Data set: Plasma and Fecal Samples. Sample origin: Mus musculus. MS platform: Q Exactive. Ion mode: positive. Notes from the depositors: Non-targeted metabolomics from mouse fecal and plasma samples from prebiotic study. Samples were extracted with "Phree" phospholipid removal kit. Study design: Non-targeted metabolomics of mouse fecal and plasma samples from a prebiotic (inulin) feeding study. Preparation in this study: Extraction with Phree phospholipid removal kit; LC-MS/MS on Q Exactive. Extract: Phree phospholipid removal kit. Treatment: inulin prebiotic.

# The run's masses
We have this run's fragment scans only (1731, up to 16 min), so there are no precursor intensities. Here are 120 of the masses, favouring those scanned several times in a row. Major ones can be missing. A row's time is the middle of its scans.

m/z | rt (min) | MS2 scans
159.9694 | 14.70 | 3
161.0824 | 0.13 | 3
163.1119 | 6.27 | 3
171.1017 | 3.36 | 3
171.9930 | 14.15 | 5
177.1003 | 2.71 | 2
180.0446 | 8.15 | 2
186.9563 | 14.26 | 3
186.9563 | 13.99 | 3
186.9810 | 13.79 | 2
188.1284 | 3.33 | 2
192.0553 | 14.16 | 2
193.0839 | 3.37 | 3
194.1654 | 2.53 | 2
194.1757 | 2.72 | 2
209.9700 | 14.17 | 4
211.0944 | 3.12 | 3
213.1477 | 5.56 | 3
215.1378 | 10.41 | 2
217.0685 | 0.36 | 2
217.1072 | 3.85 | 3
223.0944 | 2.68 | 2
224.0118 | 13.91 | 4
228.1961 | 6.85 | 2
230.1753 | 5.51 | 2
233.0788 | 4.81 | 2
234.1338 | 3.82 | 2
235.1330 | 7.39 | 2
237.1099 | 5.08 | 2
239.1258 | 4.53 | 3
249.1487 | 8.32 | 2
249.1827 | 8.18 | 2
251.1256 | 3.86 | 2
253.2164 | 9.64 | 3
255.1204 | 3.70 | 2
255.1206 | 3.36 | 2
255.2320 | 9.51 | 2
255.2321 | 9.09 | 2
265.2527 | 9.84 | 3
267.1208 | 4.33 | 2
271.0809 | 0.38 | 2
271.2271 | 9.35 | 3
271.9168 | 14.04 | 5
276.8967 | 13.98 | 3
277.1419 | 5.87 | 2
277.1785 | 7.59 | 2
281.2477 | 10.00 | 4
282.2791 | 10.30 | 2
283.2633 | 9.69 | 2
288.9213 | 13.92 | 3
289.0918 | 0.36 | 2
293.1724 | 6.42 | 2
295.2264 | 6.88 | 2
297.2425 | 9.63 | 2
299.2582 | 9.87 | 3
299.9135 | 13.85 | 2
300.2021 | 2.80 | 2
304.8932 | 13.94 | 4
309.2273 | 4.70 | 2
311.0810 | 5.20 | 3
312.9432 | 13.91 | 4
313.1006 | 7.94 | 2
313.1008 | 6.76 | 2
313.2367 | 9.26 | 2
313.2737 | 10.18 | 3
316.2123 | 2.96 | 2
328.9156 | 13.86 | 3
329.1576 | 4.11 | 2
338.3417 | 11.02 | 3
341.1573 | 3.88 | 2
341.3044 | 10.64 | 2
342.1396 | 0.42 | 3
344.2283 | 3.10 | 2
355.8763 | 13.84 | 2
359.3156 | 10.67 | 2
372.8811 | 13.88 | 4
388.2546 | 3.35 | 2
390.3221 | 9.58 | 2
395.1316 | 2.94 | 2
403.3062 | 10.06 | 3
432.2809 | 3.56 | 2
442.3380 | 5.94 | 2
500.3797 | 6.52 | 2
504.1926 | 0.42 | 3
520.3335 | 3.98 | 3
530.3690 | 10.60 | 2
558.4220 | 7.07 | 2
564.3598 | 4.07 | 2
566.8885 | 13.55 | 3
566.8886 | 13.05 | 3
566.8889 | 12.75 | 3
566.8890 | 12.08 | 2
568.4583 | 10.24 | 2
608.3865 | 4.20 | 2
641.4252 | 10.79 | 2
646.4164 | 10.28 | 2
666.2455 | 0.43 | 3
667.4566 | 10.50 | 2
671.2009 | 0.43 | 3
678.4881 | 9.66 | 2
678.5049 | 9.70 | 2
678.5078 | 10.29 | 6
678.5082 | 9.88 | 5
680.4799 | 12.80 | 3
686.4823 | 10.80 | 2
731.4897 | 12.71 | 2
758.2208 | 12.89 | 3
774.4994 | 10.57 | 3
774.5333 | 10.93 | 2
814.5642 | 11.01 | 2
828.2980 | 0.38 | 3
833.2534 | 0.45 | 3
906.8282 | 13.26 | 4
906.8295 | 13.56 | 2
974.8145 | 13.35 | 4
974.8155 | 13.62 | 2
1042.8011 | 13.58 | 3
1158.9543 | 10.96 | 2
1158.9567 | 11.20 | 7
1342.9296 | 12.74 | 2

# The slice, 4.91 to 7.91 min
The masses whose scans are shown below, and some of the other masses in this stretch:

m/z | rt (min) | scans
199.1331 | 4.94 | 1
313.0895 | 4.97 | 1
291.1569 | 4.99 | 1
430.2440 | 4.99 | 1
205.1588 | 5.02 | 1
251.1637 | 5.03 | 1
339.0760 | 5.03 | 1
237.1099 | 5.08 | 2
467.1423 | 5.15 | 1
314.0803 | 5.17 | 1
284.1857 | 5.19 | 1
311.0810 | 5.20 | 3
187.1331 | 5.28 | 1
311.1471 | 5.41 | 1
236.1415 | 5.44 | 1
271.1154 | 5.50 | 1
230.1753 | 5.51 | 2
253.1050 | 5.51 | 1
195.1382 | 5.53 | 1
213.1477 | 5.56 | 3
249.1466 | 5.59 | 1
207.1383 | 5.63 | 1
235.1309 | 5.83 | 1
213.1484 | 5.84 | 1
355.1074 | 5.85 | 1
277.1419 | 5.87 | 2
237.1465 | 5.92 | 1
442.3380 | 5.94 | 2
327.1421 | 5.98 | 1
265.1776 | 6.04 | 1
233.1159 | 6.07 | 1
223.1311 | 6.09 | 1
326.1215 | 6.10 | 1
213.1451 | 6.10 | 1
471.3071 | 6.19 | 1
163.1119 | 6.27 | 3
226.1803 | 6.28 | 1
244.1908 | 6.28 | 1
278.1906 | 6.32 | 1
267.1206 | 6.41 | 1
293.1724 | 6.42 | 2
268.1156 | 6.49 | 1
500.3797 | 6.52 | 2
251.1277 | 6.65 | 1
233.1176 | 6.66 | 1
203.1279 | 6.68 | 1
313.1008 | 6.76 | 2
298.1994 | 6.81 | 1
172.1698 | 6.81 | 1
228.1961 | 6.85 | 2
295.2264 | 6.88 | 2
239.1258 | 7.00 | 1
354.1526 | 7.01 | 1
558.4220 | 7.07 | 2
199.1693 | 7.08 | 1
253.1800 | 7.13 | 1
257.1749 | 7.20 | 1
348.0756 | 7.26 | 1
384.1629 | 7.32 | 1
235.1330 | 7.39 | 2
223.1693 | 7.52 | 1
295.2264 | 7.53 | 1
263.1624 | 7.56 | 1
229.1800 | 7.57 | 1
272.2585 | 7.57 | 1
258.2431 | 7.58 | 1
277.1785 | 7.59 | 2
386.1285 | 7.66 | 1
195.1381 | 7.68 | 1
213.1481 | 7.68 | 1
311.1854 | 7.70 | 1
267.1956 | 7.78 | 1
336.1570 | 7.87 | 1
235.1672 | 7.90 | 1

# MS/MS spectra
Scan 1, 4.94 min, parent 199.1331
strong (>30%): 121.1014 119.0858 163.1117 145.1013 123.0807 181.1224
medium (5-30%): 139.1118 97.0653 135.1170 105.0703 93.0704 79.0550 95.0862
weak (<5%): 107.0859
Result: Likely formula C11H18O3 ([M+H]+, ion C11H19O3+).
Annotated peaks:
  79.0550 = C6H7+ (C5H12O3 lost)
  93.0704 = C7H9+ (C4H10O3 lost)
  95.0862 = C7H11+ (C4H8O3 lost)
  97.0653 = C6H9O+ (C5H10O2 lost)
  105.0703 = C8H9+
  107.0859 = C8H11+ (C3H8O3 lost)
  119.0858 = C9H11+
  121.1014 = C9H13+ (C2H6O3 lost)
  123.0807 = C8H11O+ (C3H8O2 lost)
  135.1170 = C10H15+ (CH2O2 + H2O lost)
  139.1118 = C9H15O+ (C2H4O2 lost)
  145.1013 = C11H13+ (3 H2O lost)
  163.1117 = C11H15O+ (2 H2O lost)
  181.1224 = C11H17O2+ (H2O lost)

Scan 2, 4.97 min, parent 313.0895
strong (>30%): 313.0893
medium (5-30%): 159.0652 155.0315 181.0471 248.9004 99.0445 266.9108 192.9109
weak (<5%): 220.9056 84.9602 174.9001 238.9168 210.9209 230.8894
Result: Precursor loses C5H8O4 to 181.0471. By mass alone: 99.0445 C5H7O2+. Ranked ion formulas (unconfirmed): C12H18NaO8+, score 0.43. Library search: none.

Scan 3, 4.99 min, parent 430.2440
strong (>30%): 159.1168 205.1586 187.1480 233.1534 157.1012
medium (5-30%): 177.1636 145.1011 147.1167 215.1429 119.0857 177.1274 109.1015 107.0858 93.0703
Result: Putatively sonchuside A (C21H32O8, [M+NH4]+): CC1=CCC(OC2OC(CO)C(O)C(O)C2O)C(C)=CC2OC(=O)C(C)C2CC1 Stereochemistry is not determined. Class: Lipids and lipid-like molecules / Prenol lipids.
Annotated peaks:
  93.0703 = C7H9+
  107.0858 = C8H11+
  109.1015 = C8H13+
  119.0857 = C9H11+
  145.1011 = C11H13+
  147.1167 = C11H15+
  157.1012 = C12H13+
  159.1168 = C12H15+
  177.1274 = C12H17O+
  177.1636 = C13H21+
  187.1480 = C14H19+
  205.1586 = C14H21O+
  215.1429 = C15H19O+
  233.1534 = C15H21O2+ (C6H15NO6 lost)

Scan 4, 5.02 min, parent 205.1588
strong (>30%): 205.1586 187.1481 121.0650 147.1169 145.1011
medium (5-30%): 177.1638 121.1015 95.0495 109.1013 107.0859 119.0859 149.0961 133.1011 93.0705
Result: Composition C14H21O+; not identified further.
Annotated peaks:
  93.0705 = C7H9+ (C7H12O lost)
  95.0495 = C6H7O+ (C8H14 lost)
  107.0859 = C8H11+ (C6H10O lost)
  109.1013 = C8H13+ (C6H8O lost)
  119.0859 = C9H11+ (C5H10O lost)
  121.0650 = C8H9O+ (C6H12 lost)
  121.1015 = C9H13+ (C5H8O lost)
  133.1011 = C10H13+ (C4H8O lost)
  145.1011 = C11H13+ (C3H8O lost)
  147.1169 = C11H15+ (C3H6O lost)
  149.0961 = C10H13O+ (C4H8 lost)
  177.1638 = C13H21+ (CO lost)
  187.1481 = C14H19+ (H2O lost)
  205.1586 = C14H21O+ (precursor)

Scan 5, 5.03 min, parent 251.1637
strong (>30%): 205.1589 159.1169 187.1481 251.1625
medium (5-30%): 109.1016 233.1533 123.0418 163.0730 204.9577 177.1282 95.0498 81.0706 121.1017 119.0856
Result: Likely formula C15H22O3 ([M+H]+, ion C15H23O3+). Class: Prenol lipids.
Annotated peaks:
  81.0706 = C6H9+ (C9H14O3 lost)
  95.0498 = C6H7O+ (C9H16O2 lost)
  109.1016 = C8H13+ (C7H10O3 lost)
  119.0856 = C9H11+ (C6H12O3 lost)
  121.1017 = C9H13+ (C6H10O3 lost)
  159.1169 = C12H15+ (C3H8O3 lost)
  177.1282 = C12H17O+ (C3H6O2 lost)
  187.1481 = C14H19+ (CH2O2 + H2O lost)
  205.1589 = C14H21O+ (CH2O2 lost)
  233.1533 = C15H21O2+ (H2O lost)
  251.1625 = C15H23O3+ (precursor)

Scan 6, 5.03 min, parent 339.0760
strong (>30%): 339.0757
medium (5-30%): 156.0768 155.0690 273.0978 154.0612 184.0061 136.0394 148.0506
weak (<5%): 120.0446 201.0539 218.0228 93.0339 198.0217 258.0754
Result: Likely formula C13H14N4O5S ([M+H]+, ion C13H15N4O5S+). Class: Benzene and substituted derivatives.
Annotated peaks:
  93.0339 = C6H5O+
  120.0446 = C7H6NO+
  136.0394 = C7H6NO2+
  148.0506 = C7H6N3O+ (C6H9NO4S lost)
  154.0612 = C6H8N3O2+ (C7H7NO3S lost)
  155.0690 = C6H9N3O2+•
  156.0768 = C6H10N3O2+ (C7H5NO3S lost)
  184.0061 = C7H6NO3S+ (C6H9N3O2 lost)
  198.0217 = C8H8NO3S+ (C5H7N3O2 lost)
  273.0978 = C13H13N4O3+ (H2O2S lost)
  339.0757 = C13H15N4O5S+ (precursor)
Ranked candidates for C13H14N4O5S [M+H]+:
  COc1cc(NS(=O)(=O)c2ccc(NC=O)cc2)nc(OC)n1 (0.49)
  COc1cc(OC)nc(NS(=O)(=O)c2ccc(NC=O)cc2)n1 (in silico) (0.06)
  something else (0.45)

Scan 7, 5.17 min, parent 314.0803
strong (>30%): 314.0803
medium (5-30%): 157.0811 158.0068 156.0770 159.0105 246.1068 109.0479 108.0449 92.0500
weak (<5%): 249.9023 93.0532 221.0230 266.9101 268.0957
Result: By mass alone: 156.0770 C6H10N3O2+, 108.0449 C6H6NO+, 92.0500 C6H6N+. Formula: undetermined. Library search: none.

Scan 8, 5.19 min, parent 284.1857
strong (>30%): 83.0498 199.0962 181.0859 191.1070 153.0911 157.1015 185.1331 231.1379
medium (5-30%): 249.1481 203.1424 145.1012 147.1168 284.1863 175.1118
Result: Composition C15H26NO4+; not identified further.
Annotated peaks:
  83.0498 = C5H7O+
  145.1012 = C11H13+
  147.1168 = C11H15+ (C4H11NO4 lost)
  153.0911 = C9H13O2+ (C6H13NO2 lost)
  157.1015 = C12H13+
  175.1118 = C12H15O+
  181.0859 = C10H13O3+ (C5H13NO lost)
  185.1331 = C14H17+
  191.1070 = C12H15O2+
  199.0962 = C10H15O4+ (C5H11N lost)
  231.1379 = C15H19O2+ (2 H2O + NH3 lost)
  249.1481 = C15H21O3+ (H2O + NH3 lost)
  284.1863 = C15H26NO4+ (precursor)

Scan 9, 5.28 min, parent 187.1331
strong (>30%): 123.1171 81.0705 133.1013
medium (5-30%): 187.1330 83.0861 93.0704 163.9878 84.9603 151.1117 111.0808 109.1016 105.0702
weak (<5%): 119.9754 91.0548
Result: Likely formula C10H18O3 ([M+H]+, ion C10H19O3+).
Annotated peaks:
  81.0705 = C6H9+ (C4H10O3 lost)
  83.0861 = C6H11+ (C4H8O3 lost)
  91.0548 = C7H7+
  93.0704 = C7H9+
  105.0702 = C8H9+
  109.1016 = C8H13+ (C2H6O3 lost)
  111.0808 = C7H11O+ (C3H8O2 lost)
  123.1171 = C9H15+ (CH2O2 + H2O lost)
  133.1013 = C10H13+ (3 H2O lost)
  151.1117 = C10H15O+ (2 H2O lost)
  187.1330 = C10H19O3+ (precursor)

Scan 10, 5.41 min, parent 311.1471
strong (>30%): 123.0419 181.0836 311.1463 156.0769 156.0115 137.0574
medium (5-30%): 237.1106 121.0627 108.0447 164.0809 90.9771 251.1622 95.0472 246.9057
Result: Best ion formula, uncertain: C14H24NaO6+. This spectrum alone may not be enough to confirm it.
Annotated peaks:
  95.0472 = C4H8NaO+
  121.0627 = C6H10NaO+ (C8H14O5 lost)
  123.0419 = C5H8NaO2+ (C9H16O4 lost)
  137.0574 = C6H10NaO2+ (C8H14O4 lost)
  181.0836 = C8H14NaO3+ (C6H10O3 lost)
  237.1106 = C11H18NaO4+ (C3H6O2 lost)
  311.1463 = C14H24NaO6+ (precursor)

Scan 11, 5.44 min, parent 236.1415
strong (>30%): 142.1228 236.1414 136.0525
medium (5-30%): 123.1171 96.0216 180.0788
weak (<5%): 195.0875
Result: By mass alone: 142.1228 C8H16NO+, 123.1171 C9H15+. Formula: undetermined. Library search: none.

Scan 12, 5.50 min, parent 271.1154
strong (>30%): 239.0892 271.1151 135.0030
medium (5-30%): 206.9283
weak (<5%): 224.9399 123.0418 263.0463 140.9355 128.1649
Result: Best ion formula, uncertain: C11H20NaO6+.
Annotated peaks:
  239.0892 = C10H16NaO5+ (CH4O lost)
  271.1151 = C11H20NaO6+ (precursor)

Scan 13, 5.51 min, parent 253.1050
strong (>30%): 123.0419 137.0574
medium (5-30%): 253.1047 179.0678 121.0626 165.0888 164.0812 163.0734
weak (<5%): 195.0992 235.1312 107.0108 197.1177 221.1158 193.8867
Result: Best ion formula, uncertain: C11H18NaO5+.
Annotated peaks:
  121.0626 = C6H10NaO+ (C5H8O4 lost)
  123.0419 = C5H8NaO2+ (C6H10O3 lost)
  137.0574 = C6H10NaO2+ (C5H8O3 lost)
  163.0734 = C8H12NaO2+ (C3H6O3 lost)
  165.0888 = C8H14NaO2+ (C3H4O3 lost)
  179.0678 = C8H12NaO3+ (C3H6O2 lost)
  195.0992 = C9H16NaO3+ (C2H2O2 lost)
  253.1047 = C11H18NaO5+ (precursor)

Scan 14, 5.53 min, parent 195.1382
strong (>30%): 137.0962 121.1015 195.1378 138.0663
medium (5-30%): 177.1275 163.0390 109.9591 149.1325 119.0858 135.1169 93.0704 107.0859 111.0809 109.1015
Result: Likely formula C12H18O2 ([M+H]+, ion C12H19O2+).
Annotated peaks:
  93.0704 = C7H9+ (C5H10O2 lost)
  107.0859 = C8H11+ (C4H8O2 lost)
  109.1015 = C8H13+ (C4H6O2 lost)
  111.0809 = C7H11O+ (C5H8O lost)
  119.0858 = C9H11+ (C3H8O2 lost)
  121.1015 = C9H13+ (C3H6O2 lost)
  135.1169 = C10H15+ (C2H4O2 lost)
  137.0962 = C9H13O+ (C3H6O lost)
  149.1325 = C11H17+ (CH2O2 lost)
  177.1275 = C12H17O+ (H2O lost)
  195.1378 = C12H19O2+ (precursor)

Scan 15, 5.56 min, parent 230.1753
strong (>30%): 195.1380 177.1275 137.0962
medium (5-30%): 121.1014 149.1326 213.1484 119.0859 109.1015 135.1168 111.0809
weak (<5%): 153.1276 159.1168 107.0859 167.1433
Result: Likely formula C12H20O3 ([M+NH4]+, ion C12H24NO3+). Class: Lactones.
Annotated peaks:
  109.1015 = C8H13+ (C4H11NO3 lost)
  111.0809 = C7H11O+ (C5H13NO2 lost)
  119.0859 = C9H11+
  121.1014 = C9H13+
  135.1168 = C10H15+
  137.0962 = C9H13O+
  149.1326 = C11H17+
  153.1276 = C10H17O+ (C2H7NO2 lost)
  177.1275 = C12H17O+ (2 H2O + NH3 lost)
  195.1380 = C12H19O2+ (H2O + NH3 lost)
  213.1484 = C12H21O3+ (NH3 lost)

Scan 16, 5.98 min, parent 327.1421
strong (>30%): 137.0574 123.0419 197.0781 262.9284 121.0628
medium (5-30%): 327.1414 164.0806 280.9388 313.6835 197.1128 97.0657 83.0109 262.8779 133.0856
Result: Likely formula C14H24O7 ([M+Na]+, ion C14H24NaO7+).
Annotated peaks:
  83.0109 = C2H4NaO2+
  97.0657 = C6H9O+
  121.0628 = C6H10NaO+
  123.0419 = C5H8NaO2+
  133.0856 = C6H13O3+ (C8H11NaO4 lost)
  137.0574 = C6H10NaO2+ (C8H14O5 lost)
  197.0781 = C8H14NaO4+ (C6H10O3 lost)
  327.1414 = C14H24NaO7+ (precursor)

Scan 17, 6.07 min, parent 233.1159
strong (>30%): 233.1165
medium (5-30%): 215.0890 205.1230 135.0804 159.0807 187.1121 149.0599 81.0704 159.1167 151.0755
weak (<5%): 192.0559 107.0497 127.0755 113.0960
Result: Precursor loses C2H2O3 to 159.1167. By mass alone: 159.1167 C12H15+, 135.0804 C9H11O+, 127.0755 C7H11O2+, 113.0960 C7H13O+, 107.0497 C7H7O+, 81.0704 C6H9+. Formula: undetermined. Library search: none.

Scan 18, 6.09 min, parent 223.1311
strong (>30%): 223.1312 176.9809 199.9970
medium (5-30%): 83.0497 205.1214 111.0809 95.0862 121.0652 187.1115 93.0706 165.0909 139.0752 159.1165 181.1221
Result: Composition C11H20NaO3+; not identified further. This ion alone may not settle the call.

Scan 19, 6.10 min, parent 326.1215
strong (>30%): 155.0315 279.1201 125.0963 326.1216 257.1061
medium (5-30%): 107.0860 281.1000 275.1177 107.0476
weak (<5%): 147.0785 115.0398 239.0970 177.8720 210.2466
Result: Likely formula C13H21NO7 ([M+Na]+, ion C13H21NNaO7+).
Annotated peaks:
  107.0476 = C5H8NaO+
  107.0860 = C8H11+
  125.0963 = C8H13O+
  155.0315 = C5H8NaO4+ (C8H13NO3 lost)
  281.1000 = C12H18NaO6+ (CH3NO lost)
  326.1216 = C13H21NNaO7+ (precursor)

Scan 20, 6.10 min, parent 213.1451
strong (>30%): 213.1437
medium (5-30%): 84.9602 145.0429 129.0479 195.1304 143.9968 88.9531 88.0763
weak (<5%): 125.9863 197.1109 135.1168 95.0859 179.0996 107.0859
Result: Formula: undetermined. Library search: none.

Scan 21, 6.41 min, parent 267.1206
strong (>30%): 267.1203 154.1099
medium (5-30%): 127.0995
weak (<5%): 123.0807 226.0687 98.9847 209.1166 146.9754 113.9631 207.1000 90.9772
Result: Best ion formula, uncertain: C12H20NaO5+. This spectrum alone may not be enough to confirm it.

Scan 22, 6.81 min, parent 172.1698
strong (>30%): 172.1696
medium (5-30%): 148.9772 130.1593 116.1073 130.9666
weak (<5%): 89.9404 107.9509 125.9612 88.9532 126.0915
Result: Composition C10H22NO+; not identified further.

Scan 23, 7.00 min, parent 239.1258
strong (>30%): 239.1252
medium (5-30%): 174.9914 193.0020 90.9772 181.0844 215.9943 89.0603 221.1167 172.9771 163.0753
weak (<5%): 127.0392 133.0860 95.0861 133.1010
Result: Best ion formula, uncertain: C11H20NaO4+. This spectrum alone may not be enough to confirm it.

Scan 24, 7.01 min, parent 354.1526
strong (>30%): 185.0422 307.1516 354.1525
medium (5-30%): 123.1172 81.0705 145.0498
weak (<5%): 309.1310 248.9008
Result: Best ion formula, uncertain: C15H25NNaO7+.
Annotated peaks:
  81.0705 = C6H9+
  123.1172 = C9H15+
  145.0498 = C6H9O4+
  185.0422 = C6H10NaO5+ (C9H15NO2 lost)
  309.1310 = C14H22NaO6+ (CH3NO lost)
  354.1525 = C15H25NNaO7+ (precursor)

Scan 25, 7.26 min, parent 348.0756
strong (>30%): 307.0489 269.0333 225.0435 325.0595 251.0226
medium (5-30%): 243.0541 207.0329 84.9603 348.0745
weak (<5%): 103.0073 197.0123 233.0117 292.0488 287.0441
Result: Likely metal adduct ion.

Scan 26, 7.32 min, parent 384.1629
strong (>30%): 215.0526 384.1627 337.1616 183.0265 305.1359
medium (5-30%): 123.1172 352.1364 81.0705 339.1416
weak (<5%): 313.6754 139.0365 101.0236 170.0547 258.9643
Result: Likely formula C16H27NO8 ([M+Na]+, ion C16H27NNaO8+).
Annotated peaks:
  81.0705 = C6H9+
  123.1172 = C9H15+
  183.0265 = C6H8NaO5+
  215.0526 = C7H12NaO6+ (C9H15NO2 lost)
  305.1359 = C15H22NaO5+ (CH5NO3 lost)
  339.1416 = C15H24NaO7+ (CH3NO lost)
  352.1364 = C15H23NNaO7+ (CH4O lost)
  384.1627 = C16H27NNaO8+ (precursor)

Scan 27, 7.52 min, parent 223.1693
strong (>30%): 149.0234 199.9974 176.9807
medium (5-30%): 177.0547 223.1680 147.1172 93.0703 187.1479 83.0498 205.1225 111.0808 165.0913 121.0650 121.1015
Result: Best ion formula, uncertain: C14H23O2+.

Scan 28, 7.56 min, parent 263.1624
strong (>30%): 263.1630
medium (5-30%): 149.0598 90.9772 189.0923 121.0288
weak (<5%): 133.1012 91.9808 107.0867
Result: Best ion formula, uncertain: C14H24NaO3+. This ion alone may not settle the call.

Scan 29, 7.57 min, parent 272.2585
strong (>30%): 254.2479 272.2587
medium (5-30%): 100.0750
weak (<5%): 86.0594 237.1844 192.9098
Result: Likely formula C16H33NO2 ([M+H]+, ion C16H34NO2+).
Annotated peaks:
  86.0594 = C4H8NO+ (C12H26O lost)
  100.0750 = C5H10NO+ (C11H24O lost)
  254.2479 = C16H32NO+ (H2O lost)
  272.2587 = C16H34NO2+ (precursor)
Ranked candidates for C16H33NO2 [M+H]+:
  CCCCCCCCCCCCN1CCOC(O)C1 (in silico) (0.11)
  something else (0.89)

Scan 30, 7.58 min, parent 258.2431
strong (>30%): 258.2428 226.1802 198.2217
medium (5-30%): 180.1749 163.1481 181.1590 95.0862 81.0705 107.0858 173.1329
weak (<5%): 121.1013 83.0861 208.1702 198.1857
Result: Composition C15H32NO2+; not identified further.
Annotated peaks:
  81.0705 = C6H9+
  83.0861 = C6H11+ (C9H21NO2 lost)
  95.0862 = C7H11+
  107.0858 = C8H11+
  121.1013 = C9H13+
  163.1481 = C12H19+
  180.1749 = C12H22N+
  181.1590 = C12H21O+
  198.1857 = C12H24NO+ (C3H8O lost)
  198.2217 = C13H28N+ (C2H4O2 lost)
  258.2428 = C15H32NO2+ (precursor)

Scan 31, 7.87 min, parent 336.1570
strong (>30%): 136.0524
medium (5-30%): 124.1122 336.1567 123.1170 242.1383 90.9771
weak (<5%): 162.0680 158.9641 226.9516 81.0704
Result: Best ion formula, uncertain: C15H27ClNO5+.
Annotated peaks:
  123.1170 = C9H15+
  124.1122 = C8H14N+
  136.0524 = C5H11ClNO+
  242.1383 = C12H20NO4+ (C3H7ClO lost)
  336.1567 = C15H27ClNO5+ (precursor)
Ranked candidates for C15H26ClNO5 [M+H]+:
  CC1(C)CC(OC(=O)CCC(=O)O)CC(C)(C)N1OCCCl (in silico) (0.15)
  something else (0.85)

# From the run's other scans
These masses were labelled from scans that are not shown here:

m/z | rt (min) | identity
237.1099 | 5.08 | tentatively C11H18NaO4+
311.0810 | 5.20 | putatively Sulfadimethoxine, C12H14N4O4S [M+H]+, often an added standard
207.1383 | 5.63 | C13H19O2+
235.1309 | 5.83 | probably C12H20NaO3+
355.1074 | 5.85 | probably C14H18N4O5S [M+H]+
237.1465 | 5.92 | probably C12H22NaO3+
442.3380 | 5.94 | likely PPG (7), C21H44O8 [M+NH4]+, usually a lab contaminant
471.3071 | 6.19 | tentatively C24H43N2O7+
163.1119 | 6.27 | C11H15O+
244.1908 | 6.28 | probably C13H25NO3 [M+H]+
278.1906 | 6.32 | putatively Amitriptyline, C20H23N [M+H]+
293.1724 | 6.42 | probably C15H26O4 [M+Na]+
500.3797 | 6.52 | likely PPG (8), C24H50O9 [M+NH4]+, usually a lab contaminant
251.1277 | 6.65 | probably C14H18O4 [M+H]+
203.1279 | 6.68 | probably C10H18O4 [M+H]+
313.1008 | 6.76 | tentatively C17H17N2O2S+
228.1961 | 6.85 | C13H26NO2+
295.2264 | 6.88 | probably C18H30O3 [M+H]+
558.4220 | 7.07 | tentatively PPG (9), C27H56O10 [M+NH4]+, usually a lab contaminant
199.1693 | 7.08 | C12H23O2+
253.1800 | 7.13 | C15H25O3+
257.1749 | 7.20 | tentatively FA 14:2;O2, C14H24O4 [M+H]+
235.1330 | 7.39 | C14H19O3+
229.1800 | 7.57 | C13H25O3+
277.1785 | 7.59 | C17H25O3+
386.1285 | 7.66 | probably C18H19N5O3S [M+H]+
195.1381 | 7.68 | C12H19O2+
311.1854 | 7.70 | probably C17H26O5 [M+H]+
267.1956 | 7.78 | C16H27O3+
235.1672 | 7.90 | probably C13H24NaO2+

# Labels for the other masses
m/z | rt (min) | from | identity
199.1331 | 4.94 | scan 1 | probably C11H18O3 [M+H]+
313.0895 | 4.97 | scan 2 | unknown
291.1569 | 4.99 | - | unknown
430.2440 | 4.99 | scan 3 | putatively sonchuside A or an isomer, C21H32O8 [M+NH4]+
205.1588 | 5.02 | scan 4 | C14H21O+
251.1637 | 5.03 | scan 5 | probably C15H22O3 [M+H]+
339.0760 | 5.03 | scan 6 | probably C13H14N4O5S [M+H]+
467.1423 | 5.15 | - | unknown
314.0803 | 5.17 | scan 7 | unknown
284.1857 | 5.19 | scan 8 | C15H26NO4+
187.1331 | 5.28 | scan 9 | probably C10H18O3 [M+H]+
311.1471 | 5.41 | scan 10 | tentatively C14H24NaO6+
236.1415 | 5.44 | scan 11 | unknown
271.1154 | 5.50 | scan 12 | tentatively C11H20NaO6+
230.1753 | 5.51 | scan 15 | probably C12H20O3 [M+NH4]+
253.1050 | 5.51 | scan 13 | tentatively C11H18NaO5+
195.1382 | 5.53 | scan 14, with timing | probably [M+H-H2O]+ of the molecule that gives 230.1753 (C12H20O3)
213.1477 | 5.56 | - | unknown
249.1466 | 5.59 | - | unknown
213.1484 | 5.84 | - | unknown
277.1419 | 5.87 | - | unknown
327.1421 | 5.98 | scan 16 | probably C14H24O7 [M+Na]+
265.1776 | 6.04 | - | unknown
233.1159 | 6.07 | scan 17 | unknown
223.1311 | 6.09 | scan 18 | probably C11H20NaO3+
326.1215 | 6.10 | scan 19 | probably C13H21NO7 [M+Na]+
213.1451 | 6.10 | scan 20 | unknown
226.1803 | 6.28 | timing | probably [M+H-H2O]+ of the molecule that gives 244.1908 (C13H25NO3)
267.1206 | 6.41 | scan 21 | tentatively C12H20NaO5+
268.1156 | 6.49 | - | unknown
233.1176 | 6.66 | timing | probably [M+H-H2O]+ of the molecule that gives 251.1277 (C14H18O4)
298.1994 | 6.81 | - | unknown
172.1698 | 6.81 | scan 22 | probably C10H22NO+
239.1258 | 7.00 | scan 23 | tentatively C11H20NaO4+
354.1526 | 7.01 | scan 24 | tentatively C15H25NNaO7+
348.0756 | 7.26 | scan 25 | probably a metal adduct ion
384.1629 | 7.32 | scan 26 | probably C16H27NO8 [M+Na]+
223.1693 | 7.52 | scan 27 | tentatively C14H23O2+
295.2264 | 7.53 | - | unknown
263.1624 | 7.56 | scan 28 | tentatively C14H24NaO3+
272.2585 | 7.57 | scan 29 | probably C16H33NO2 [M+H]+
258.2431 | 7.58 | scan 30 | C15H32NO2+
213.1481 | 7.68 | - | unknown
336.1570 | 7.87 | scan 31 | tentatively C15H27ClNO5+

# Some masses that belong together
- At 5.51 min, 2 masses probably come from one molecule, C12H20O3: 230.1753 [M+NH4]+ and 195.1382 [M+H-H2O]+.
- At 6.28 min, 2 masses probably come from one molecule, C13H25NO3: 244.1908 [M+H]+ and 226.1803 [M+H-H2O]+.
- At 6.65 min, 2 masses probably come from one molecule, C14H18O4: 251.1277 [M+H]+ and 233.1176 [M+H-H2O]+.